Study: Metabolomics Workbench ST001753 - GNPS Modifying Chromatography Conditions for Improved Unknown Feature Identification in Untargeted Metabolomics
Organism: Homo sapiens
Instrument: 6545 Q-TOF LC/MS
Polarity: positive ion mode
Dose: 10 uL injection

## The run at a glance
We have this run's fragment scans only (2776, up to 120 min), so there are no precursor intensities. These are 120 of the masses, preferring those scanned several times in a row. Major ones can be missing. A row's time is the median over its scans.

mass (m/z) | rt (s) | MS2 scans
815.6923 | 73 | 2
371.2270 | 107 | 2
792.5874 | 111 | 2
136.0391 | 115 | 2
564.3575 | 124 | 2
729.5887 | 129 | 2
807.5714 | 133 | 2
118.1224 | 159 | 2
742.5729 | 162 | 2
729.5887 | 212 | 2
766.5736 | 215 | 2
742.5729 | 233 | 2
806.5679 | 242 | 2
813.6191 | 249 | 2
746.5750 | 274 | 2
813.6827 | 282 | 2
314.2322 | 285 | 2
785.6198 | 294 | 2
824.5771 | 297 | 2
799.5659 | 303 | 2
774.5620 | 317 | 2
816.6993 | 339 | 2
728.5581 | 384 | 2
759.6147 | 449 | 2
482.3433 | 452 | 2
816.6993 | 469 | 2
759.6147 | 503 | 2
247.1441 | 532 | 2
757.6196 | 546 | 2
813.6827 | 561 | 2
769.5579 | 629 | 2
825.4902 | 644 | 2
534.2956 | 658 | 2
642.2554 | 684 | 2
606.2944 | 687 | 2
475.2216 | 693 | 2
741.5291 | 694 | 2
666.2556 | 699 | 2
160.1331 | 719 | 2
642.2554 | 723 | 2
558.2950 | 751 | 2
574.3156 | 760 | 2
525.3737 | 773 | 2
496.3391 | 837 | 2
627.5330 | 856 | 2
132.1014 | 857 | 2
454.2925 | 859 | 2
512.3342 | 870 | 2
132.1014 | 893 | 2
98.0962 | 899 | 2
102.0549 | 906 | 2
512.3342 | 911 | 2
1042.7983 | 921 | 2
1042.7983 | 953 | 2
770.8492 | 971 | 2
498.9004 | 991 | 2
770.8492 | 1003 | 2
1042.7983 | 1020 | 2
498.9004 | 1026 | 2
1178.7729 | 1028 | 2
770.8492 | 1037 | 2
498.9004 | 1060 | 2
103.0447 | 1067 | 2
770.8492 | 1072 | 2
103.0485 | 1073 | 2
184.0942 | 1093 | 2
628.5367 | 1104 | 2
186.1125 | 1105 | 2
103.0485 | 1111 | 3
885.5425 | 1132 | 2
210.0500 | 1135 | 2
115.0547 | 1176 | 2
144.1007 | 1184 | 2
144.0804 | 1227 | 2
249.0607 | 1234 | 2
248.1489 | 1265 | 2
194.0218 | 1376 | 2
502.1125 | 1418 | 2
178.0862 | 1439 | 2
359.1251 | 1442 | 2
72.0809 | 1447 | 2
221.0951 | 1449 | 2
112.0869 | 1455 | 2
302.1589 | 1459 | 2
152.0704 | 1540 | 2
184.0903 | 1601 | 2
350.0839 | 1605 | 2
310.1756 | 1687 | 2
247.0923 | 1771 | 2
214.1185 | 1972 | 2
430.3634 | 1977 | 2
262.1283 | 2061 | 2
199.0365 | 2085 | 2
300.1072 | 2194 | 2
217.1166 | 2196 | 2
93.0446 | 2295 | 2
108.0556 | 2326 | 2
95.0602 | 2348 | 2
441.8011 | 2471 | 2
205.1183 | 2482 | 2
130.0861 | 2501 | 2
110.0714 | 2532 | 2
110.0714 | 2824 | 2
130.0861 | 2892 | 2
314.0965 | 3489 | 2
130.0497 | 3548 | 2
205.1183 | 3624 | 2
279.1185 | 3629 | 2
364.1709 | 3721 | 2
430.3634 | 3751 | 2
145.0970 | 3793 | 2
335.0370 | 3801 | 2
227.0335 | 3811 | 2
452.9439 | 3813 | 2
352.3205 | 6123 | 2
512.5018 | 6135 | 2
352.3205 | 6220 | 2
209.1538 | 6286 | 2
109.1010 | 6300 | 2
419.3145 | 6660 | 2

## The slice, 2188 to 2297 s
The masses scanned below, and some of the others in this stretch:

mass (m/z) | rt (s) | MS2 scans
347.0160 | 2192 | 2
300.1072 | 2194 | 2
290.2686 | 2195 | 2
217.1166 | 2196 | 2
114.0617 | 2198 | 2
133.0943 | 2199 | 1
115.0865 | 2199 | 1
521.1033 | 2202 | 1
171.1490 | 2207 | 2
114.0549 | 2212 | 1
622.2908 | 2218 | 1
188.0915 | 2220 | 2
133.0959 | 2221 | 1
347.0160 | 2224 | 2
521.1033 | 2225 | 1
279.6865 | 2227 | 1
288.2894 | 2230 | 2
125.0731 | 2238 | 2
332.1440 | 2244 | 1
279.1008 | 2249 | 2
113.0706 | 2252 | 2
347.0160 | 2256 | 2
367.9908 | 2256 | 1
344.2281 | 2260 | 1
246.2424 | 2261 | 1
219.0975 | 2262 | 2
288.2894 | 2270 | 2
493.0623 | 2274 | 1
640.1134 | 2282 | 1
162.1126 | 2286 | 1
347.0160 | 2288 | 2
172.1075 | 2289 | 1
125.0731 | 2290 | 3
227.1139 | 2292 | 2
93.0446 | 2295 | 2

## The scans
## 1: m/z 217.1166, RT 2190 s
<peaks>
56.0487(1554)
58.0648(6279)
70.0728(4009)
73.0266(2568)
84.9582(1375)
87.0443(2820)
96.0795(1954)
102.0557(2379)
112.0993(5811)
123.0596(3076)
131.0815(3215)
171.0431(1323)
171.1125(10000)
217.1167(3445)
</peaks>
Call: Low-mass fragments fit 171.1125 C8H15N2O2+, 131.0815 C5H11N2O2+, 87.0443 C4H7O2+, 58.0648 C3H8N+. No confident formula. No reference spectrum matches.

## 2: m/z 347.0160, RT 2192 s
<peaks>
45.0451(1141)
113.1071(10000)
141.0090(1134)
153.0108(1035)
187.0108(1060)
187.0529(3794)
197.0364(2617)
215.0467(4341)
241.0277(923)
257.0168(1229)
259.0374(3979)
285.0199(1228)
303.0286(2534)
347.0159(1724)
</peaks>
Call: Low-mass fragments fit 113.1071 C6H13N2+. Ranked ion formulas (unconfirmed): C9H14N2NaO7P2+, score 0.22. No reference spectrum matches.

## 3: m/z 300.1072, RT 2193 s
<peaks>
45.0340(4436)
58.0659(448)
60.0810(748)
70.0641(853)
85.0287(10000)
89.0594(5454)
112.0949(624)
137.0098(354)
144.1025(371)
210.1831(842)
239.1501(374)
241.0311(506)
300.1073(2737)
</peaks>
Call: Assigned ions: 89.0594 C4H9O2+, 85.0287 C4H5O2+, 70.0641 C4H8N+, 60.0810 C3H10N+, 58.0659 C3H8N+, 45.0340 C2H5O+. Tentative composition C13H18NO7+. Confidence 0.63.

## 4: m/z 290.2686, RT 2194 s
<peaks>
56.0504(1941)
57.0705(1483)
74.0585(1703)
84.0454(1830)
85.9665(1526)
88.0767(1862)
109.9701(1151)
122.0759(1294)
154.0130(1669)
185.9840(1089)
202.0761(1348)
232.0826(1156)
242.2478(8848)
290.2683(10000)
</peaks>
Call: Peaks explained: 242.2478 C15H32NO+, 57.0705 C4H9+, 56.0504 C3H6N+. The ion is C16H36NO3+.

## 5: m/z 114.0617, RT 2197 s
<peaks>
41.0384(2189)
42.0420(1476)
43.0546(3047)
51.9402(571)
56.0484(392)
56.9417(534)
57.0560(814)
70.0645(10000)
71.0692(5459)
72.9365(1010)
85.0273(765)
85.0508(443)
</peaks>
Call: No confident formula. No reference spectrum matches.

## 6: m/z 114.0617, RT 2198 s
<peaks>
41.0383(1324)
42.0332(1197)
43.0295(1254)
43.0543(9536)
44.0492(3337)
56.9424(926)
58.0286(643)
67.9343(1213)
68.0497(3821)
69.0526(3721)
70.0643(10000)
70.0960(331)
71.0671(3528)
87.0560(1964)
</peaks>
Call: Low-mass fragments fit 44.0492 C2H6N+. No confident formula. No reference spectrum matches.

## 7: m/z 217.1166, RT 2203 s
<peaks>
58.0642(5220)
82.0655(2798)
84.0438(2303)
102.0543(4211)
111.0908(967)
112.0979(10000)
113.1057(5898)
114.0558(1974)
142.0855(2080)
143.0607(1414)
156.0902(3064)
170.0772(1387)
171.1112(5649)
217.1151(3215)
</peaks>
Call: Losses from the precursor: CH2O2 to 171.1112, C2H5NO2 to 142.0855. Low-mass fragments fit 102.0543 C4H8NO2+, 84.0438 C4H6NO+. Possible markers: 84.0438 (glutamate or glutamine fragment). No confident formula. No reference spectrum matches.

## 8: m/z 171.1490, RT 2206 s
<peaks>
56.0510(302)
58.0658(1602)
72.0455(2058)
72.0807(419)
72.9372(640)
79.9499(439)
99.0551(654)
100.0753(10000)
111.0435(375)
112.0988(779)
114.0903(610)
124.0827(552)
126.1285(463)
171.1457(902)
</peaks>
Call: Assigned ions: 100.0753 C5H10NO+, 99.0551 C4H7N2O+, 58.0658 C3H8N+. The ion is C9H19N2O+. Confidence 0.99.
Chance of each structure for C9H18N2O [M+H]+:
- 14% N-(3-pyrrolidin-1-ylpropyl)acetamide, CC(=O)NCCCN1CCCC1 (in silico)
- 86% other

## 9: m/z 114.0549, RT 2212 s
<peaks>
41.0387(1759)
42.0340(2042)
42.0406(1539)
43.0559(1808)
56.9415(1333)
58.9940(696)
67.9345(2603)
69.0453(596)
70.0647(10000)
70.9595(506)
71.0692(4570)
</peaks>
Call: Assigned product ions: 70.0647 C4H8N+, 42.0340 C2H4N+, 41.0387 C3H5+. C5H8NO2+; most likely C5H7NO2 as [M+H]+. No structure assigned. Confidence 0.96.
Chance of each structure for C5H7NO2 [M+H]+:
- 20% 3,4-Dihydro-2H-pyrrole-5-carboxylic acid, O=C(O)C1=NCCC1
- 80% other

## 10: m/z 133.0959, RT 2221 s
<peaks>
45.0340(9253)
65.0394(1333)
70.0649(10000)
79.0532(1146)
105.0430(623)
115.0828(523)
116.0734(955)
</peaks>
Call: Low-mass fragments fit 70.0649 C4H8N+, 45.0340 C2H5O+. Possible markers: 70.0649 (proline immonium). No confident formula. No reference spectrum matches.

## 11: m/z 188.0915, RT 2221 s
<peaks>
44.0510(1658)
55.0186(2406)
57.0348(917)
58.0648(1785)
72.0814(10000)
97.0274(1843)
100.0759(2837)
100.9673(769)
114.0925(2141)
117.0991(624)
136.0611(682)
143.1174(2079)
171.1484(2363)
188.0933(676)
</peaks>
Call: Losses from the precursor: C3H9NO2 to 97.0274. Assigned product ions: 100.0759 C5H10NO+, 72.0814 C4H10N+. C8H14NO4+; most likely C8H13NO4 as [M+H]+. No structure assigned. Confidence 0.81.
Chance of each structure for C8H13NO4 [M+H]+:
- 34% 6-acetamido-2-oxohexanoic acid, CC(=O)NCCCCC(=O)C(=O)O
- 66% other

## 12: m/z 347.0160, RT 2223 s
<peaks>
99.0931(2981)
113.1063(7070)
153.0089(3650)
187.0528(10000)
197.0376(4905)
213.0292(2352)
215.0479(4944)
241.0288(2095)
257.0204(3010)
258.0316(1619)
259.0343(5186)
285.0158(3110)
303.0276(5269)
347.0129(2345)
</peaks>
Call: No confident formula. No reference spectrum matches.

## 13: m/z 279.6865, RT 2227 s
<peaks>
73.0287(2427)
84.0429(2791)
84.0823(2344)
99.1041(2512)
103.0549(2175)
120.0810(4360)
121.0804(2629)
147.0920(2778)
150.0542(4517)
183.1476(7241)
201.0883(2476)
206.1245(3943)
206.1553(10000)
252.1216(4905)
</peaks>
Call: Low-mass fragments fit 73.0287 C3H5O2+. No confident formula. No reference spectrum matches.

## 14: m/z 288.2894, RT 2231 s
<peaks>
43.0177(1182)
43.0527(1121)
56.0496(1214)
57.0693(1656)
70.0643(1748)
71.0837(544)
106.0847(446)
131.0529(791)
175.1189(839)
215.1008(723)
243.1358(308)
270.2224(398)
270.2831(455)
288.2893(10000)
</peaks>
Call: Assigned product ions: 57.0693 C4H9+, 43.0177 C2H3O+. The ion is C17H38NO2+.

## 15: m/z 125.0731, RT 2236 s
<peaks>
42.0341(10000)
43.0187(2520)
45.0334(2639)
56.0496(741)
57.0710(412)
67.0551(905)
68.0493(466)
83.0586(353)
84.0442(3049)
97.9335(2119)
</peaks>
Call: Low-mass fragments fit 42.0341 C2H4N+. No confident formula. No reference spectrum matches.

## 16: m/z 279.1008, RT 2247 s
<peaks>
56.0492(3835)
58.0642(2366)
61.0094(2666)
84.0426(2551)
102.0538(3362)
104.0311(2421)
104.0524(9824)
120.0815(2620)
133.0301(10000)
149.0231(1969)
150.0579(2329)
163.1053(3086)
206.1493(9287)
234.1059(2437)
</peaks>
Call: Losses from the precursor: C5H7NO3 to 150.0579. Assigned product ions: 120.0815 C8H10N+, 104.0524 C4H10NS+, 56.0492 C3H6N+. The ion is C10H19N2O5S+.

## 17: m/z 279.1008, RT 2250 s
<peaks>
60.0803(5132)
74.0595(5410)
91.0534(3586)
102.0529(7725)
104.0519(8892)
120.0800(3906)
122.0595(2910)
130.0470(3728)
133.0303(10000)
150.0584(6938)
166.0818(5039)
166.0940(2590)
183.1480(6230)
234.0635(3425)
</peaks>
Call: Losses from the precursor: C5H7NO3 to 150.0584. Fragments: 150.0584 C5H12NO2S+, 104.0519 C4H10NS+. The ion is C10H19N2O5S+. Confidence 0.95.

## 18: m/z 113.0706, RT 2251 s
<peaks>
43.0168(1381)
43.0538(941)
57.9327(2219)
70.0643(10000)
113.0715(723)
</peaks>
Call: Losses from the precursor: HNCO to 70.0643. Peaks explained: 70.0643 C4H8N+, 43.0168 C2H3O+. C5H9N2O+; most likely C5H8N2O as [M+H]+. No structure assigned. Confidence 0.78.

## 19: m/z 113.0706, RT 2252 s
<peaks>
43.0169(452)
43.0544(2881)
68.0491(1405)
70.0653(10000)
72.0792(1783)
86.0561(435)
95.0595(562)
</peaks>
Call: Peaks explained: 70.0653 C4H8N+, 68.0491 C4H6N+, 43.0544 C3H7+. C5H9N2O+; most likely C5H8N2O as [M+H]+. No structure assigned. Confidence 0.92.

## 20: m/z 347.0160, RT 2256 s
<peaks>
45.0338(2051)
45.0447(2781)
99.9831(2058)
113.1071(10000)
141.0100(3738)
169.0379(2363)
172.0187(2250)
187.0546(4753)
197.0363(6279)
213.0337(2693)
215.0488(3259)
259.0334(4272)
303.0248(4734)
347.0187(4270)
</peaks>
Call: Low-mass fragments fit 113.1071 C6H13N2+, 45.0338 C2H5O+. No confident formula. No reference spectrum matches.

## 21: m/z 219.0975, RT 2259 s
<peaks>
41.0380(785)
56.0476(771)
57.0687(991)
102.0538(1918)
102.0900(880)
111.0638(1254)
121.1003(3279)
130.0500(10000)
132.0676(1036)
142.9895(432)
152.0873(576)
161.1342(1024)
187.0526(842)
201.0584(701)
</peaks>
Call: C8H15N2O5+; most likely C8H14N2O5 as [M+H]+. No structure assigned. This scan alone may not settle the call. Confidence 0.71.
Chance of each structure for C8H14N2O5 [M+H]+:
- 18% Alanine glutamate, CC(N)C(=O)NC(CCC(=O)O)C(=O)O
- 7% CC(NC(=O)CCC(N)C(=O)O)C(=O)O
- 3% 5-amino-2-[[(1R)-1-carboxyethyl]amino]-5-oxopentanoic acid, CC(NC(CCC(N)=O)C(=O)O)C(=O)O
- 3% gamma-glutamyl-beta-alanine, NC(CCC(=O)NCCC(=O)O)C(=O)O
- 69% other

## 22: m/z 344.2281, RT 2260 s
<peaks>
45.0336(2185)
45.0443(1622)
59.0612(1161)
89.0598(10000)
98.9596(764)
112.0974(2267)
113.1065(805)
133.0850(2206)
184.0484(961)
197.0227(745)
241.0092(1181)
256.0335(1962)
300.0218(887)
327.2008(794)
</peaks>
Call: Assigned product ions: 133.0850 C6H13O3+, 89.0598 C4H9O2+. [M+NH4]+ of C14H30O8; best candidate, uncertain: heptaethylene glycol, OCCOCCOCCOCCOCCOCCOCCO. Confidence 0.58.
Chance of each structure for C14H30O8 [M+NH4]+:
- 58% heptaethylene glycol, OCCOCCOCCOCCOCCOCCOCCO
- 42% other

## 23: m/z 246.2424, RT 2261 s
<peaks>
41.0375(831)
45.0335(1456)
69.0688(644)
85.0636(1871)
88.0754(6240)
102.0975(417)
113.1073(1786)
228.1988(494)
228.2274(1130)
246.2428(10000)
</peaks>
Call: Peaks explained: 88.0754 C4H10NO+, 69.0688 C5H9+, 45.0335 C2H5O+, 41.0375 C3H5+. The ion is C14H32NO2+. Confidence 0.99.

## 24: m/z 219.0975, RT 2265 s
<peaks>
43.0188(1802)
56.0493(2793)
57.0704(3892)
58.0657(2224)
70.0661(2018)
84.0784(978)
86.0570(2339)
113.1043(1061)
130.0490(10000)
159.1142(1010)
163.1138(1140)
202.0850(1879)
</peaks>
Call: Peaks explained: 130.0490 C5H8NO3+, 57.0704 C4H9+. C8H15N2O5+; most likely C8H14N2O5 as [M+H]+. No structure assigned. Confidence 0.76.
Chance of each structure for C8H14N2O5 [M+H]+:
- 28% Alanine glutamate, CC(N)C(=O)NC(CCC(=O)O)C(=O)O
- 11% CC(NC(=O)CCC(N)C(=O)O)C(=O)O
- 5% 5-amino-2-[[(1R)-1-carboxyethyl]amino]-5-oxopentanoic acid, CC(NC(CCC(N)=O)C(=O)O)C(=O)O
- 5% gamma-glutamyl-beta-alanine, NC(CCC(=O)NCCC(=O)O)C(=O)O
- 51% other

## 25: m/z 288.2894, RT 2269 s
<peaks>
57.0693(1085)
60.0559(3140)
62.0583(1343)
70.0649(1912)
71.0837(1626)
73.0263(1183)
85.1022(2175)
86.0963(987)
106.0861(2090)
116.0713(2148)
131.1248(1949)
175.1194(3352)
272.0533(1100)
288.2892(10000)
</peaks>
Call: Tentative composition C17H38NO2+.

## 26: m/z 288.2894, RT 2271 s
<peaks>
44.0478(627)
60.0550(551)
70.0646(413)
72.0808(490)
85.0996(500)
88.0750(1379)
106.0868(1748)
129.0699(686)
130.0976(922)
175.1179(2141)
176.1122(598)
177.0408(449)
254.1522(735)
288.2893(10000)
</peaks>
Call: Peaks explained: 106.0868 C4H12NO2+, 88.0750 C4H10NO+, 72.0808 C4H10N+, 70.0646 C4H8N+. Tentative composition C17H38NO2+.

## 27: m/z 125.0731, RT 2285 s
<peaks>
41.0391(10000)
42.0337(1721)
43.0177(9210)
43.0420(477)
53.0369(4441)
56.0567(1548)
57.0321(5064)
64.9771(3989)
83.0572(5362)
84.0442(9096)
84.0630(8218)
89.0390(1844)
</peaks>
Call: Low-mass fragments fit 41.0391 C3H5+. No confident formula. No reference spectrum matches.

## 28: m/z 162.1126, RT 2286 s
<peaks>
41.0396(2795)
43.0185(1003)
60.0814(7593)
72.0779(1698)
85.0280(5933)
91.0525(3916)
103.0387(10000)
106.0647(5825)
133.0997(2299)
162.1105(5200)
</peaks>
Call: Losses from the precursor: C3H9N to 103.0387. Low-mass fragments fit 103.0387 C4H7O3+, 60.0814 C3H10N+. Ranked ion formulas (unconfirmed): C7H16NO3+, score 0.48. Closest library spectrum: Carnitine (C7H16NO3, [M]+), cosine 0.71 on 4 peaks; too weak to name it.

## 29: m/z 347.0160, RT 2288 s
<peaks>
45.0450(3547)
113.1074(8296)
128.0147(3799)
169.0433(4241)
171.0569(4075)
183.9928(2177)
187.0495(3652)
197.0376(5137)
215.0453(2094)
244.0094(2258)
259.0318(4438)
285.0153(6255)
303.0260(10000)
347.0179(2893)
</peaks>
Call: Losses from the precursor: CO2 to 303.0260. Low-mass fragments fit 113.1074 C6H13N2+. No confident formula. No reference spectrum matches.

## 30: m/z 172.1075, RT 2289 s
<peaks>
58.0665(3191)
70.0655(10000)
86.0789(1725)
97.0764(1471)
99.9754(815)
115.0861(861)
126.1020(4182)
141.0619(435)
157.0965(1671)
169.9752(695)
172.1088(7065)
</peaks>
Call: Losses from the precursor: CH2O2 to 126.1020, C2H5NO2 to 97.0764. Peaks explained: 126.1020 C6H12N3+, 97.0764 C5H9N2+, 70.0655 C4H8N+. C7H14N3O2+; most likely C7H13N3O2 as [M+H]+. No structure assigned. Confidence 0.87.
Chance of each structure for C7H13N3O2 [M+H]+:
- 19% 8-amino-[1,4]diazonane-2,5-dione, NC1CCCNC(=O)CNC1=O
- 81% other

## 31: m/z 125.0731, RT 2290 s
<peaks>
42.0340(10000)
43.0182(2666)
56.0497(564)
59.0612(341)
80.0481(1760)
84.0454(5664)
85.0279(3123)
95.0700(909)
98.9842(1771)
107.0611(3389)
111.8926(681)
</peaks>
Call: Low-mass fragments fit 56.0497 C3H6N+, 43.0182 C2H3O+. No confident formula. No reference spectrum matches.

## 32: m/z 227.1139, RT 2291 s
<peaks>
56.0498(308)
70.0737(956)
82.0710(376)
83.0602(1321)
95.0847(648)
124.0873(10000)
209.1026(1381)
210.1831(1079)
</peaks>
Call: Losses from the precursor: H2O to 209.1026. Assigned product ions: 209.1026 C9H13N4O2+, 124.0873 C6H10N3+, 83.0602 C4H7N2+. C9H15N4O3+; most likely C9H14N4O3 as [M+H]+. No structure assigned. Confidence 0.80.
Chance of each structure for C9H14N4O3 [M+H]+:
- 9% CNC(Cc1cnc[nH]1)C(=O)NCC(=O)O
- 5% Cn1cncc1CC(N)C(=O)NCC(=O)O (in silico)
- 3% Cn1cnc(CC(N)C(=O)NCC(=O)O)c1 (in silico)
- 83% other

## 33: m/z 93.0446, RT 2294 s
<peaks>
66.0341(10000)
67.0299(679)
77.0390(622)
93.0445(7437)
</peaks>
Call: Losses from the precursor: HCN to 66.0341. Peaks explained: 67.0299 C3H3N2+, 66.0341 C4H4N+. C5H5N2+; most likely C5H4N2 as [M+H]+. No structure assigned. Confidence 0.88.

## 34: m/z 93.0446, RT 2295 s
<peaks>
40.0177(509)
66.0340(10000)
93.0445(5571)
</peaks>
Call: Fragment formulas: 66.0340 C4H4N+, 40.0177 C2H2N+. C5H5N2+; most likely C5H4N2 as [M+H]+. No structure assigned. Confidence 0.84.

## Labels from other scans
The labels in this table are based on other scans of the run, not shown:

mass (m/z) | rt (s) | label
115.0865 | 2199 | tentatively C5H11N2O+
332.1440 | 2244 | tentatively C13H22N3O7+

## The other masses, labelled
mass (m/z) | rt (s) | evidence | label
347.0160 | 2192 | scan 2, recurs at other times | no label (perhaps background, or a peak's tail)
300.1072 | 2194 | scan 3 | tentatively C13H18NO7+
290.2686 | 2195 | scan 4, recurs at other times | probably C16H36NO3+ (perhaps background, or a peak's tail)
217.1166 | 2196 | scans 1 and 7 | no label
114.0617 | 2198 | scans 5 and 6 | no label
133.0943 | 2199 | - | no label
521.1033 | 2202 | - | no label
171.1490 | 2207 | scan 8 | C9H19N2O+
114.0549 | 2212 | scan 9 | probably C5H7NO2 [M+H]+
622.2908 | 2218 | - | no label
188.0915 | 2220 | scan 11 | probably C8H13NO4 [M+H]+
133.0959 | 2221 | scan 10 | no label
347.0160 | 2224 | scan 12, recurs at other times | no label (perhaps background, or a peak's tail)
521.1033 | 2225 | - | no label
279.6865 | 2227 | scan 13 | no label
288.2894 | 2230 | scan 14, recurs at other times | probably C17H38NO2+ (perhaps background, or a peak's tail)
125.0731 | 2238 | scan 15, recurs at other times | no label (perhaps background, or a peak's tail)
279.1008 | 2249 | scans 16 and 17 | probably C10H19N2O5S+
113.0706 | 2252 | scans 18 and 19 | probably C5H8N2O [M+H]+
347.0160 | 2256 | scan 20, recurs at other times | no label (perhaps background, or a peak's tail)
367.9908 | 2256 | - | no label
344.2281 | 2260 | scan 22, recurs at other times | tentatively heptaethylene glycol, C14H30O8 [M+NH4]+, usually a lab contaminant (perhaps background, or a peak's tail)
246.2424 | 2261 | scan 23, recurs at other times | C14H32NO2+ (perhaps background, or a peak's tail)
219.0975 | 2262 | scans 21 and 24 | probably C8H14N2O5 [M+H]+
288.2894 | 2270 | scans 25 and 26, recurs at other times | tentatively C17H38NO2+ (perhaps background, or a peak's tail)
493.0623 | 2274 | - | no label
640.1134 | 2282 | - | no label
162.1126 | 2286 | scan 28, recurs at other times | no label (perhaps background, or a peak's tail)
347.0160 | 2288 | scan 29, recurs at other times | no label (perhaps background, or a peak's tail)
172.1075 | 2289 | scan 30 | probably C7H13N3O2 [M+H]+
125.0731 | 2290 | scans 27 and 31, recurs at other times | no label (perhaps background, or a peak's tail)
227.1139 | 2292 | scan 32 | probably C9H14N4O3 [M+H]+
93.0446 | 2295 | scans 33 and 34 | probably C5H4N2 [M+H]+